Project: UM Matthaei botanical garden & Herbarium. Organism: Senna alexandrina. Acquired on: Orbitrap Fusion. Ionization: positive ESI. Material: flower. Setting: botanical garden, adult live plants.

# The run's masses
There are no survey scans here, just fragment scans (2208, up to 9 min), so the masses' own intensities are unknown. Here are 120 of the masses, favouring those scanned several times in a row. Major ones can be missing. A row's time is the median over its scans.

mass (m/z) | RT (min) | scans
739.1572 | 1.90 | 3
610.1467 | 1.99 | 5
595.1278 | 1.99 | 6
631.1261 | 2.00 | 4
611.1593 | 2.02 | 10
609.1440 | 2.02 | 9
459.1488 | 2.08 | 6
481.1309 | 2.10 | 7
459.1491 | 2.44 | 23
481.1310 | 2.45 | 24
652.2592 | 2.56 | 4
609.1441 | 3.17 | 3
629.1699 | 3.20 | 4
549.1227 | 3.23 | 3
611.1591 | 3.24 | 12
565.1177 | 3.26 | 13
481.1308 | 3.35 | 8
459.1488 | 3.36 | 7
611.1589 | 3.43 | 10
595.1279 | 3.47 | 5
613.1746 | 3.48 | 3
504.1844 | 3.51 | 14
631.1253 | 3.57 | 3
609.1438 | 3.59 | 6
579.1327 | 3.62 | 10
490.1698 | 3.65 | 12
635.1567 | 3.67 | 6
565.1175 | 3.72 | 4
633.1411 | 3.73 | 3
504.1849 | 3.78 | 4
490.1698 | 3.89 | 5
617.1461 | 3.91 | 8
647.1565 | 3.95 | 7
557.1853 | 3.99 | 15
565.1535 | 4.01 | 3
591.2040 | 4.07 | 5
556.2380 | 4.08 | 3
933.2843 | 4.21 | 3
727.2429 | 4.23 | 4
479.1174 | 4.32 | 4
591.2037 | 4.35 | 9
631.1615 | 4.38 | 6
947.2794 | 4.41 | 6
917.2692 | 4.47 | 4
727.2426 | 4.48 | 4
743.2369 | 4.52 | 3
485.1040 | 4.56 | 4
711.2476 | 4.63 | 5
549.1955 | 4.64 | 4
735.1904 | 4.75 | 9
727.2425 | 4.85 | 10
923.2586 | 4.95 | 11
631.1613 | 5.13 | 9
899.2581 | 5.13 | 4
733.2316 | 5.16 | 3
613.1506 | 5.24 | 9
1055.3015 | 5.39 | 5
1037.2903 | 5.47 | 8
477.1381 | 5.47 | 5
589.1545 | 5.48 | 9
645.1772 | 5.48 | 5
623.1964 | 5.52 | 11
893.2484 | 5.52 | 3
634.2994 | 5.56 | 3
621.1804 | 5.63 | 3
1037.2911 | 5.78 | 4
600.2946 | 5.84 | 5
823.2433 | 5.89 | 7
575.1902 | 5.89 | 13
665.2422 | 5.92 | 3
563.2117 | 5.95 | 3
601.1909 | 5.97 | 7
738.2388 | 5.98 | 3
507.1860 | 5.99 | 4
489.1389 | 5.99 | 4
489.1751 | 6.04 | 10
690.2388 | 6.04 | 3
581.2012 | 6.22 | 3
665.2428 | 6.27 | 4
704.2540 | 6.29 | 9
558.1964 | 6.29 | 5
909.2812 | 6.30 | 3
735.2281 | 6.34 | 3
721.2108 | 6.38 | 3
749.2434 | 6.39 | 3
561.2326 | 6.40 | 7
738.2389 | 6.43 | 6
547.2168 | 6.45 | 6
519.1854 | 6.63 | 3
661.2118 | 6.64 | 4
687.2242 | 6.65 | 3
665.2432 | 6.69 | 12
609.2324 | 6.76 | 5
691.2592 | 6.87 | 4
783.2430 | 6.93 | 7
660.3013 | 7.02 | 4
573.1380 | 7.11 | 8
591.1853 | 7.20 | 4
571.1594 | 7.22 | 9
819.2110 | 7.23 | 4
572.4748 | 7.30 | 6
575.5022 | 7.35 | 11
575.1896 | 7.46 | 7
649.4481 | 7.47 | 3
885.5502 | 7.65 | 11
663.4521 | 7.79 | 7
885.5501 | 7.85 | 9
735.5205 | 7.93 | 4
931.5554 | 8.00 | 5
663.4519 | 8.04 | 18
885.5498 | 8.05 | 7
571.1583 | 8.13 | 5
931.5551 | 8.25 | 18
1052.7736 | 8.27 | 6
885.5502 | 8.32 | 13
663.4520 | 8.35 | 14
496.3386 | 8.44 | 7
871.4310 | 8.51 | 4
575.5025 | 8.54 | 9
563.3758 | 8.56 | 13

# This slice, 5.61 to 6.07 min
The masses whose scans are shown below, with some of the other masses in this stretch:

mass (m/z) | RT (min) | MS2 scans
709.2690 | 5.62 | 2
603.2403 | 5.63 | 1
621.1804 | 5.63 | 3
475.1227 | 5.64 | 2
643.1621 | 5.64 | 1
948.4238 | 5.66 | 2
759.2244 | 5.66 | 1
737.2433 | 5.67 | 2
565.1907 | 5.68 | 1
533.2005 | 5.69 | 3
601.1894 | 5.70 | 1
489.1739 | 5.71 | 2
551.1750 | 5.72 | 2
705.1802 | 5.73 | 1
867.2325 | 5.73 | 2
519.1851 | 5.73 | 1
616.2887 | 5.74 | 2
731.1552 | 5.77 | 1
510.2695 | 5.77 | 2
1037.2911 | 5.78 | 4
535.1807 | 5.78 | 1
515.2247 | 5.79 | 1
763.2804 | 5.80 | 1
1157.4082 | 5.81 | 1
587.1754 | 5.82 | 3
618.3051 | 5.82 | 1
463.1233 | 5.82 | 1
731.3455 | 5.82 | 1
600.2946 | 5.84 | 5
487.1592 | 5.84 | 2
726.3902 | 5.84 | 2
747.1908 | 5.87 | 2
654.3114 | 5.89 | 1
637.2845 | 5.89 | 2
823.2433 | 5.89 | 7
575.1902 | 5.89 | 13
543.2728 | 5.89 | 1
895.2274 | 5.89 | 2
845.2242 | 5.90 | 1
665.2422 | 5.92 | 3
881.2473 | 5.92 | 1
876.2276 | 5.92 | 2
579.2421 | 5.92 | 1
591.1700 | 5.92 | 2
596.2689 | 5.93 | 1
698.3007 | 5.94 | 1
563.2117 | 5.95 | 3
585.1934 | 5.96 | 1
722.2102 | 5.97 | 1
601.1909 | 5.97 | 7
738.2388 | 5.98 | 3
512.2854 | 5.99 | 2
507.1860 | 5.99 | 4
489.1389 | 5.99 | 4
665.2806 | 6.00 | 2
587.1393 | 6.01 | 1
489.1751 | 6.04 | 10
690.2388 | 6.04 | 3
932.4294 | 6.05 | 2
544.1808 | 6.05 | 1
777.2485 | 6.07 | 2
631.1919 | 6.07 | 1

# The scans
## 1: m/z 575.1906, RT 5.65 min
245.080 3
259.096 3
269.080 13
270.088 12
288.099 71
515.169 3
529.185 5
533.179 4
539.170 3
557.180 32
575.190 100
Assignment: Composition C32H31O10+; not identified further.
Peak assignments: 259.096 = C15H15O4+; 269.080 = C16H13O4+; 270.088 = C16H14O4+•; 288.099 = C16H16O5+•; 515.169 = C30H27O8+ (loss of C2H4O2); 529.185 = C31H29O8+ (loss of CH2O2); 533.179 = C30H29O9+ (loss of C2H2O); 539.170 = C32H27O8+ (loss of 2 H2O); 557.180 = C32H29O9+ (loss of H2O); 575.190 = C32H31O10+ precursor

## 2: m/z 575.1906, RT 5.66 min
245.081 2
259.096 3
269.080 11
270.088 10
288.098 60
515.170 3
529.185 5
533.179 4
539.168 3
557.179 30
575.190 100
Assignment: Composition C32H31O10+; not identified further.
Peak assignments: 259.096 = C15H15O4+; 269.080 = C16H13O4+; 270.088 = C16H14O4+•; 288.098 = C16H16O5+•; 515.170 = C30H27O8+ (loss of C2H4O2); 529.185 = C31H29O8+ (loss of CH2O2); 533.179 = C30H29O9+ (loss of C2H2O); 539.168 = C32H27O8+ (loss of 2 H2O); 557.179 = C32H29O9+ (loss of H2O); 575.190 = C32H31O10+ precursor

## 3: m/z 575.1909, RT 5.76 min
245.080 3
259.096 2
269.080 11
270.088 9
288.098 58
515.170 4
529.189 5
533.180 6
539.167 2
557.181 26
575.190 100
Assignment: Composition C32H31O10+; not identified further.
Peak assignments: 245.080 = C14H13O4+; 269.080 = C16H13O4+; 270.088 = C16H14O4+•; 288.098 = C16H16O5+•; 515.170 = C30H27O8+ (loss of C2H4O2); 529.189 = C31H29O8+ (loss of CH2O2); 533.180 = C30H29O9+ (loss of C2H2O); 557.181 = C32H29O9+ (loss of H2O); 575.190 = C32H31O10+ precursor

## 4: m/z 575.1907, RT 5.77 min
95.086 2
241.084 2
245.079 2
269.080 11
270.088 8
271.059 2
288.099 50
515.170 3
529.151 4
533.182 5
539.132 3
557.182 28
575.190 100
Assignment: Composition C32H31O10+; not identified further.
Peak assignments: 95.086 = C7H11+; 269.080 = C16H13O4+; 270.088 = C16H14O4+•; 288.099 = C16H16O5+•; 515.170 = C30H27O8+ (loss of C2H4O2); 529.151 = C30H25O9+ (loss of C2H6O); 533.182 = C30H29O9+ (loss of C2H2O); 557.182 = C32H29O9+ (loss of H2O); 575.190 = C32H31O10+ precursor

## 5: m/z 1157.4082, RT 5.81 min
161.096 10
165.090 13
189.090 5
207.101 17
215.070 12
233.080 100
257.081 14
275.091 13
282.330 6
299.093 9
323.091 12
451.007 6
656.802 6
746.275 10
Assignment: C56H69O26+; most likely C28H34O13 as [2M+H]+. No structure assigned. Another ion of the same compound would help confirm this.
Peak assignments: 161.096 = C11H13O+; 165.090 = C10H13O2+; 189.090 = C12H13O2+; 207.101 = C12H15O3+; 215.070 = C13H11O3+; 233.080 = C13H13O4+; 257.081 = C15H13O4+; 275.091 = C15H15O5+; 299.093 = C17H15O5+; 323.091 = C19H15O5+

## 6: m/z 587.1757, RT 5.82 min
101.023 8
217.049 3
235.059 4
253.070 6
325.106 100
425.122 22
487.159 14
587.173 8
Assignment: C29H31O13+; most likely C29H30O13 as [M+H]+. No structure assigned. Likely class: Isoflavonoids.
Peak assignments: 101.023 = C4H5O3+; 253.070 = C12H13O6+; 325.106 = C19H17O5+; 425.122 = C23H21O8+; 487.159 = C25H27O10+; 587.173 = C29H31O13+ precursor

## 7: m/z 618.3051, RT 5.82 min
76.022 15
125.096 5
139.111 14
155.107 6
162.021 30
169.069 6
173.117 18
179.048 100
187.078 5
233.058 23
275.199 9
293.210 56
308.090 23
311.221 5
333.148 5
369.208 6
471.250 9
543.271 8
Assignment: C28H48N3O10S+; most likely C28H47N3O10S as [M+H]+. No structure assigned. Likely class: Carboxylic acids and derivatives.
Peak assignments: 76.022 = C2H6NS+; 125.096 = C8H13O+; 139.111 = C9H15O+; 155.107 = C9H15O2+; 169.069 = C9H13OS+; 173.117 = C9H17O3+; 179.048 = C5H11N2O3S+; 311.221 = C18H31O4+; 471.250 = C26H35N2O6+; 543.271 = C26H43N2O8S+ (loss of C2H5NO2)

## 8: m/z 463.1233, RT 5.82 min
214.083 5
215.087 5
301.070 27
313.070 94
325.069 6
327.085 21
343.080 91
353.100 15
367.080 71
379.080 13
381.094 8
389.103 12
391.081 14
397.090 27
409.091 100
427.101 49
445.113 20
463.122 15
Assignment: Composition C22H23O11+; not identified further. Likely class: Flavonoids.
Peak assignments: 301.070 = C16H13O6+; 313.070 = C17H13O6+; 343.080 = C18H15O7+; 367.080 = C20H15O7+; 379.080 = C21H15O7+; 391.081 = C22H15O7+; 397.090 = C21H17O8+; 409.091 = C22H17O8+ (loss of 3 H2O); 427.101 = C22H19O9+ (loss of 2 H2O); 445.113 = C22H21O10+ (loss of H2O); 463.122 = C22H23O11+ precursor

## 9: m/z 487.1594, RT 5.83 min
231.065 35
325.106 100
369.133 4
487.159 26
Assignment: Tentative composition C25H27O10+.
Peak assignments: 231.065 = C13H11O4+; 325.106 = C19H17O5+; 487.159 = C25H27O10+ precursor

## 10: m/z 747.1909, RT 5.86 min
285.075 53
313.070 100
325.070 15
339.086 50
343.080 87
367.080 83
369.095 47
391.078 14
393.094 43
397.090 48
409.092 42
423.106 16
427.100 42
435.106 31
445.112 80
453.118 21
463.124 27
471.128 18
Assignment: Formula candidates: C30H39N2O18S+ 0.18. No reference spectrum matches.

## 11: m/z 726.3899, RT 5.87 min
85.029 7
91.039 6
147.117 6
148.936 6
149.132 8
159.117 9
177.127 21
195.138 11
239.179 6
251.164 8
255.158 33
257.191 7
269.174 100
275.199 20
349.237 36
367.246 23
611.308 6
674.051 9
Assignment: Fragments with one fitting formula: 159.117 C12H15+, 149.132 C11H17+, 147.117 C11H15+, 91.039 C3H7O3+, 85.029 C4H5O2+. No formula scored well. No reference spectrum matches.

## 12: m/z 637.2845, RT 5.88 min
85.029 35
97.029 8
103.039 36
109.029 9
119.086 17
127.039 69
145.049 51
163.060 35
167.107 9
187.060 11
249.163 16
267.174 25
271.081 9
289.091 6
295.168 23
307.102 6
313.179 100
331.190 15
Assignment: Composition C32H45O13+; not identified further.
Peak assignments: 85.029 = C4H5O2+; 97.029 = C5H5O2+; 103.039 = C4H7O3+; 109.029 = C6H5O2+; 119.086 = C9H11+; 127.039 = C6H7O3+; 145.049 = C6H9O4+; 163.060 = C6H11O5+; 167.107 = C10H15O2+; 187.060 = C8H11O5+; 249.163 = C19H21+; 267.174 = C19H23O+; 271.081 = C12H15O7+; 289.091 = C12H17O8+; 295.168 = C20H23O2+; 307.102 = C12H19O9+; 313.179 = C20H25O3+; 331.190 = C20H27O4+

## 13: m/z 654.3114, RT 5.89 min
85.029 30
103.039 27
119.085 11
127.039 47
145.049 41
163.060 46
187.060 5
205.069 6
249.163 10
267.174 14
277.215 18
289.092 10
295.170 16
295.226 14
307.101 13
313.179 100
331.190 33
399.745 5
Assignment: Tentative composition C32H48NO13+.
Peak assignments: 85.029 = C4H5O2+; 103.039 = C4H7O3+; 119.085 = C9H11+; 127.039 = C6H7O3+; 145.049 = C6H9O4+; 163.060 = C6H11O5+; 187.060 = C8H11O5+; 249.163 = C19H21+; 267.174 = C19H23O+; 289.092 = C12H17O8+; 295.170 = C20H23O2+; 295.226 = C18H31O3+; 307.101 = C22H13NO+•; 313.179 = C20H25O3+; 331.190 = C20H27O4+

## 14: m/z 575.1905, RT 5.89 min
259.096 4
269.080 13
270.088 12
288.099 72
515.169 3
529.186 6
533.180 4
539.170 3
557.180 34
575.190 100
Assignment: Composition C32H31O10+; not identified further.
Peak assignments: 259.096 = C15H15O4+; 269.080 = C16H13O4+; 270.088 = C16H14O4+•; 288.099 = C16H16O5+•; 515.169 = C30H27O8+ (loss of C2H4O2); 529.186 = C31H29O8+ (loss of CH2O2); 533.180 = C30H29O9+ (loss of C2H2O); 539.170 = C32H27O8+ (loss of 2 H2O); 557.180 = C32H29O9+ (loss of H2O); 575.190 = C32H31O10+ precursor

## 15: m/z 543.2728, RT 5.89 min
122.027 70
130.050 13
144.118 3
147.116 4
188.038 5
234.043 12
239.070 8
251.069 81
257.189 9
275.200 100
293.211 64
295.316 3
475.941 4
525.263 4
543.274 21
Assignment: Tentative composition C26H43N2O8S+.
Peak assignments: 122.027 = C3H8NO2S+; 130.050 = C5H8NO3+; 188.038 = C7H10NO3S+; 234.043 = C8H12NO5S+; 251.069 = C8H15N2O5S+; 257.189 = C18H25O+; 275.200 = C18H27O2+; 293.211 = C18H29O3+; 543.274 = C26H43N2O8S+ precursor

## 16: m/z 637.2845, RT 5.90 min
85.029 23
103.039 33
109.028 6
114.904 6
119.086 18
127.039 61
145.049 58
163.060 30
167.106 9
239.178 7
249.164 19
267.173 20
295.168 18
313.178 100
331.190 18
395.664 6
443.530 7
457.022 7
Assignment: Composition C32H45O13+; not identified further.
Peak assignments: 85.029 = C4H5O2+; 103.039 = C4H7O3+; 109.028 = C6H5O2+; 119.086 = C9H11+; 127.039 = C6H7O3+; 145.049 = C6H9O4+; 163.060 = C6H11O5+; 167.106 = C10H15O2+; 249.164 = C19H21+; 267.173 = C19H23O+; 295.168 = C20H23O2+; 331.190 = C20H27O4+

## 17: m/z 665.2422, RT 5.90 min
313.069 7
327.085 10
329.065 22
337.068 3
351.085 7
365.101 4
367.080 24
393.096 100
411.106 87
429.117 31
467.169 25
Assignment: C32H41O15+; most likely C32H40O15 as [M+H]+. No structure assigned.
Peak assignments: 313.069 = C17H13O6+; 327.085 = C18H15O6+; 329.065 = C17H13O7+; 351.085 = C20H15O6+; 365.101 = C21H17O6+; 367.080 = C20H15O7+; 411.106 = C22H19O8+; 429.117 = C22H21O9+; 467.169 = C26H27O8+

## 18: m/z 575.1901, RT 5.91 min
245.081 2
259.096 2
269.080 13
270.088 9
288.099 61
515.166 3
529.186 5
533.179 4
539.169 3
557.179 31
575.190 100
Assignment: Composition C32H31O10+; not identified further.
Peak assignments: 269.080 = C16H13O4+; 270.088 = C16H14O4+•; 288.099 = C16H16O5+•; 529.186 = C31H29O8+ (loss of CH2O2); 533.179 = C30H29O9+ (loss of C2H2O); 539.169 = C32H27O8+ (loss of 2 H2O); 557.179 = C32H29O9+ (loss of H2O); 575.190 = C32H31O10+ precursor

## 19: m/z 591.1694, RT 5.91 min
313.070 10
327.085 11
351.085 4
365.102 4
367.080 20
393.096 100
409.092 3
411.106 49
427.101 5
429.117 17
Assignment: Composition C28H31O14+; not identified further.
Peak assignments: 313.070 = C17H13O6+; 327.085 = C18H15O6+; 365.102 = C21H17O6+; 367.080 = C20H15O7+; 393.096 = C22H17O7+; 411.106 = C22H19O8+; 427.101 = C22H19O9+; 429.117 = C22H21O9+

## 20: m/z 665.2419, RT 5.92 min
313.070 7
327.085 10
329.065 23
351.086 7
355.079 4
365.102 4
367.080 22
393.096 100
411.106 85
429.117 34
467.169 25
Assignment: C32H41O15+; most likely C32H40O15 as [M+H]+. No structure assigned.
Peak assignments: 313.070 = C17H13O6+; 327.085 = C18H15O6+; 329.065 = C17H13O7+; 351.086 = C20H15O6+; 367.080 = C20H15O7+; 411.106 = C22H19O8+; 429.117 = C22H21O9+; 467.169 = C26H27O8+

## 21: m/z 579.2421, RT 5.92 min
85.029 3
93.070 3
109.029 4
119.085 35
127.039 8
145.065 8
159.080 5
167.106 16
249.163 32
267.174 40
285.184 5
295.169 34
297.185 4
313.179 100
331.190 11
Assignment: Tentative composition C29H39O12+.
Peak assignments: 119.085 = C9H11+; 127.039 = C6H7O3+; 145.065 = C10H9O+; 159.080 = C11H11O+; 167.106 = C10H15O2+; 249.163 = C19H21+; 267.174 = C19H23O+; 285.184 = C19H25O2+; 295.169 = C20H23O2+; 313.179 = C20H25O3+; 331.190 = C20H27O4+

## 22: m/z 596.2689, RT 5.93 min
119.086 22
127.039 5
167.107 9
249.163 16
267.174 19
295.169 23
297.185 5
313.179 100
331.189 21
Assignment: Tentative composition C29H42NO12+.
Peak assignments: 119.086 = C9H11+; 127.039 = C6H7O3+; 167.107 = C10H15O2+; 249.163 = C19H21+; 267.174 = C19H23O+; 295.169 = C20H23O2+; 297.185 = C20H25O2+; 313.179 = C20H25O3+; 331.189 = C20H27O4+

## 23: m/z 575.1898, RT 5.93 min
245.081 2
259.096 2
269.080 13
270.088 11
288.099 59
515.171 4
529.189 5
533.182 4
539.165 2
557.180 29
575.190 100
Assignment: Composition C32H31O10+; not identified further.
Peak assignments: 269.080 = C16H13O4+; 270.088 = C16H14O4+•; 288.099 = C16H16O5+•; 515.171 = C30H27O8+ (loss of C2H4O2); 529.189 = C31H29O8+ (loss of CH2O2); 533.182 = C30H29O9+ (loss of C2H2O); 557.180 = C32H29O9+ (loss of H2O); 575.190 = C32H31O10+ precursor

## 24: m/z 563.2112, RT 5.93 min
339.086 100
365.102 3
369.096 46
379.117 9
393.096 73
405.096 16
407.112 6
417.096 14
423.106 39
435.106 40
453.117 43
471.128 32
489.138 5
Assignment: Tentative composition C26H36NaO12+. This scan alone may not settle the call. Some main peaks are unassigned, so the spectrum may be mixed.

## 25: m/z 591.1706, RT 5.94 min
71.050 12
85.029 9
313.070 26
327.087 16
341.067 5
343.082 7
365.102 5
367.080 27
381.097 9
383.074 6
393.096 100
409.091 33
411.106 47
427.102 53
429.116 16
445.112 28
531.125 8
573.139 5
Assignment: C28H31O14+; most likely C28H30O14 as [M+H]+. No structure assigned. Likely class: Flavonoids.
Peak assignments: 71.050 = C4H7O+; 85.029 = C4H5O2+; 313.070 = C17H13O6+; 327.087 = C18H15O6+; 341.067 = C18H13O7+; 343.082 = C18H15O7+; 365.102 = C21H17O6+; 367.080 = C20H15O7+; 381.097 = C21H17O7+; 393.096 = C22H17O7+; 409.091 = C22H17O8+; 411.106 = C22H19O8+; 427.102 = C22H19O9+; 429.116 = C22H21O9+; 445.112 = C22H21O10+

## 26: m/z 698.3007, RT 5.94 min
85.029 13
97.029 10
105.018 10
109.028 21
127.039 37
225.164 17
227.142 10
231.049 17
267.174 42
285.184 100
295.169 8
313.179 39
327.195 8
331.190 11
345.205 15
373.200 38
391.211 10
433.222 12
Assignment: Tentative composition C33H48NO15+.
Peak assignments: 85.029 = C4H5O2+; 97.029 = C5H5O2+; 105.018 = C3H5O4+; 109.028 = C6H5O2+; 127.039 = C6H7O3+; 225.164 = C17H21+; 227.142 = C16H19O+; 231.049 = C9H11O7+; 267.174 = C19H23O+; 285.184 = C19H25O2+; 295.169 = C20H23O2+; 313.179 = C20H25O3+; 327.195 = C21H27O3+; 331.190 = C20H27O4+; 345.205 = C21H29O4+; 373.200 = C22H29O5+; 391.211 = C22H31O6+; 433.222 = C24H33O7+

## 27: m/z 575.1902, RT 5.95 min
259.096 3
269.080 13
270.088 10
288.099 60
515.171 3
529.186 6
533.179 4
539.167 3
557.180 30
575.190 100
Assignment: Composition C32H31O10+; not identified further.
Peak assignments: 259.096 = C15H15O4+; 269.080 = C16H13O4+; 270.088 = C16H14O4+•; 288.099 = C16H16O5+•; 515.171 = C30H27O8+ (loss of C2H4O2); 529.186 = C31H29O8+ (loss of CH2O2); 533.179 = C30H29O9+ (loss of C2H2O); 557.180 = C32H29O9+ (loss of H2O); 575.190 = C32H31O10+ precursor

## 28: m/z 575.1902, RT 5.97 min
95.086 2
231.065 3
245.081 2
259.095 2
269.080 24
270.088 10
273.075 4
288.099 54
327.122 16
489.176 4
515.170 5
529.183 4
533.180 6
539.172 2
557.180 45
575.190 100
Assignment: Composition C32H31O10+; not identified further.
Peak assignments: 231.065 = C13H11O4+; 269.080 = C16H13O4+; 270.088 = C16H14O4+•; 273.075 = C15H13O5+; 288.099 = C16H16O5+•; 327.122 = C19H19O5+; 515.170 = C30H27O8+ (loss of C2H4O2); 533.180 = C30H29O9+ (loss of C2H2O); 557.180 = C32H29O9+ (loss of H2O); 575.190 = C32H31O10+ precursor

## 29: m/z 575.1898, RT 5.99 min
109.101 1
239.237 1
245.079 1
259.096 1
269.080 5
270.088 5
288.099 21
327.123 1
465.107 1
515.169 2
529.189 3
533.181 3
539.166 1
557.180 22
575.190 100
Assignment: Composition C32H31O10+; not identified further.
Peak assignments: 269.080 = C16H13O4+; 270.088 = C16H14O4+•; 288.099 = C16H16O5+•; 327.123 = C19H19O5+; 515.169 = C30H27O8+ (loss of C2H4O2); 529.189 = C31H29O8+ (loss of CH2O2); 533.181 = C30H29O9+ (loss of C2H2O); 557.180 = C32H29O9+ (loss of H2O); 575.190 = C32H31O10+ precursor

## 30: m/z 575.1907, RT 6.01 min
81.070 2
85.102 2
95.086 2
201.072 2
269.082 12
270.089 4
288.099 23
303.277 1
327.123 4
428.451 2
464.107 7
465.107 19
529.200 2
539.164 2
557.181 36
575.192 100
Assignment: Composition C32H31O10+; not identified further.
Peak assignments: 81.070 = C6H9+; 85.102 = C6H13+; 95.086 = C7H11+; 269.082 = C16H13O4+; 270.089 = C16H14O4+•; 288.099 = C16H16O5+•; 327.123 = C19H19O5+; 557.181 = C32H29O9+ (loss of H2O); 575.192 = C32H31O10+ precursor

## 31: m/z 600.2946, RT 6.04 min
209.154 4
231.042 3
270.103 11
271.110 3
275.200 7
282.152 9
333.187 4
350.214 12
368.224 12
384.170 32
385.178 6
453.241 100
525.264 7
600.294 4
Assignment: This mass peaks at the same time as that of scan 7, and the two masses fit one molecule, C28H47N3O10S, as [M+H]+ there and [M+H-H2O]+ here. From this scan alone: Formula candidates: C28H46N3O9S+ 0.18. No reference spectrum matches.

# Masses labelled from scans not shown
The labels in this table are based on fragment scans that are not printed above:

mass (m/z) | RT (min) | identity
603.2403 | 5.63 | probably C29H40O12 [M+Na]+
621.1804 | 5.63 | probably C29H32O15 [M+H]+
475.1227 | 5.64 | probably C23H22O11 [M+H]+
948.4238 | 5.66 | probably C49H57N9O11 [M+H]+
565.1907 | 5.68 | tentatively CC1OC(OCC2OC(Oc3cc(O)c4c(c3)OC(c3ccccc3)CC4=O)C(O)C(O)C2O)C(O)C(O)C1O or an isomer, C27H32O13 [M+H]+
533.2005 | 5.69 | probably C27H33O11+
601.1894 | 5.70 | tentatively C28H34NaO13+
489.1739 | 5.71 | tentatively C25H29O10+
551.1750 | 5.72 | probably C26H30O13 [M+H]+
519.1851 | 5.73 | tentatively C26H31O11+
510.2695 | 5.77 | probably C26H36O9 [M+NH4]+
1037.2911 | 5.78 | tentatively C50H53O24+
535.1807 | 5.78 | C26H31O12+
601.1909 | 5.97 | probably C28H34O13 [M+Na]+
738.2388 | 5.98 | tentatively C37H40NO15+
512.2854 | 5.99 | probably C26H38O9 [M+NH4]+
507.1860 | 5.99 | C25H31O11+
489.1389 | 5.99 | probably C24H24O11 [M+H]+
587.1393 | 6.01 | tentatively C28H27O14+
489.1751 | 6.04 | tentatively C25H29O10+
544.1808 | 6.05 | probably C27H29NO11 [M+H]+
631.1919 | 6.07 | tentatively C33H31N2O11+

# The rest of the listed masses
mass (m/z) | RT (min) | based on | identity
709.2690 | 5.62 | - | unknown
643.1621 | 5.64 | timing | probably [M+Na]+ of the molecule that gives 621.1804 (C29H32O15)
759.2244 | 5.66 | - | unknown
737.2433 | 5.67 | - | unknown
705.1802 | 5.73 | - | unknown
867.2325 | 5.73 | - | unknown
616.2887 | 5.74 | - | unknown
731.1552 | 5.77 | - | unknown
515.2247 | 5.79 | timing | probably [M+Na]+ of the molecule that gives 510.2695 (C26H36O9)
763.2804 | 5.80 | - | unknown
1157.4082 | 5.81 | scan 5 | probably C28H34O13 [2M+H]+
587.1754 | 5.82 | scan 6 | probably C29H30O13 [M+H]+
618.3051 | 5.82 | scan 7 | probably C28H47N3O10S [M+H]+
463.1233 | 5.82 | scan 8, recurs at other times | C22H23O11+ (perhaps background, or a peak's tail)
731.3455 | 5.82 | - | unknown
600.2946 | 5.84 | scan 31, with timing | probably [M+H-H2O]+ of the molecule that gives 618.3051 (C28H47N3O10S)
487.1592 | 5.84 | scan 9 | tentatively C25H27O10+
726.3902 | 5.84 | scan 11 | unknown
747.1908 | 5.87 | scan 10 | unknown
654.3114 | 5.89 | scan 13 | tentatively C32H48NO13+
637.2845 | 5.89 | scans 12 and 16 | C32H45O13+
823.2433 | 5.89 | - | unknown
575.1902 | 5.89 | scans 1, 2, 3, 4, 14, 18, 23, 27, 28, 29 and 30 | C32H31O10+
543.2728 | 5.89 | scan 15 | tentatively C26H43N2O8S+
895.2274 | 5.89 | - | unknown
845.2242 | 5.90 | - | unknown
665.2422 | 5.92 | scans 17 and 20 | probably C32H40O15 [M+H]+
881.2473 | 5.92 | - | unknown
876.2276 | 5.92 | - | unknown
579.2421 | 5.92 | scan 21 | tentatively C29H39O12+
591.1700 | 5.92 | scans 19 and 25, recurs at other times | probably C28H30O14 [M+H]+ (perhaps background, or a peak's tail)
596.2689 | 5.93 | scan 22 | tentatively C29H42NO12+
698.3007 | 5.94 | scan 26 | tentatively C33H48NO15+
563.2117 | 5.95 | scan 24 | tentatively C26H36NaO12+ (the spectrum may be mixed)
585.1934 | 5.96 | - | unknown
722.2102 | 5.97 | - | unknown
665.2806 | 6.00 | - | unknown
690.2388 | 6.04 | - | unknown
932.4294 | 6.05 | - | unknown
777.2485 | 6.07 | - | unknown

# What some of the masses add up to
- At 5.63 min, 2 masses probably come from one molecule, C29H32O15: 621.1804 [M+H]+ and 643.1621 [M+Na]+.
- At 5.77 min, 2 masses probably come from one molecule, C26H36O9: 510.2695 [M+NH4]+ and 515.2247 [M+Na]+.
- At 5.82 min, 2 masses probably come from one molecule, C28H47N3O10S: 618.3051 [M+H]+ and 600.2946 [M+H-H2O]+.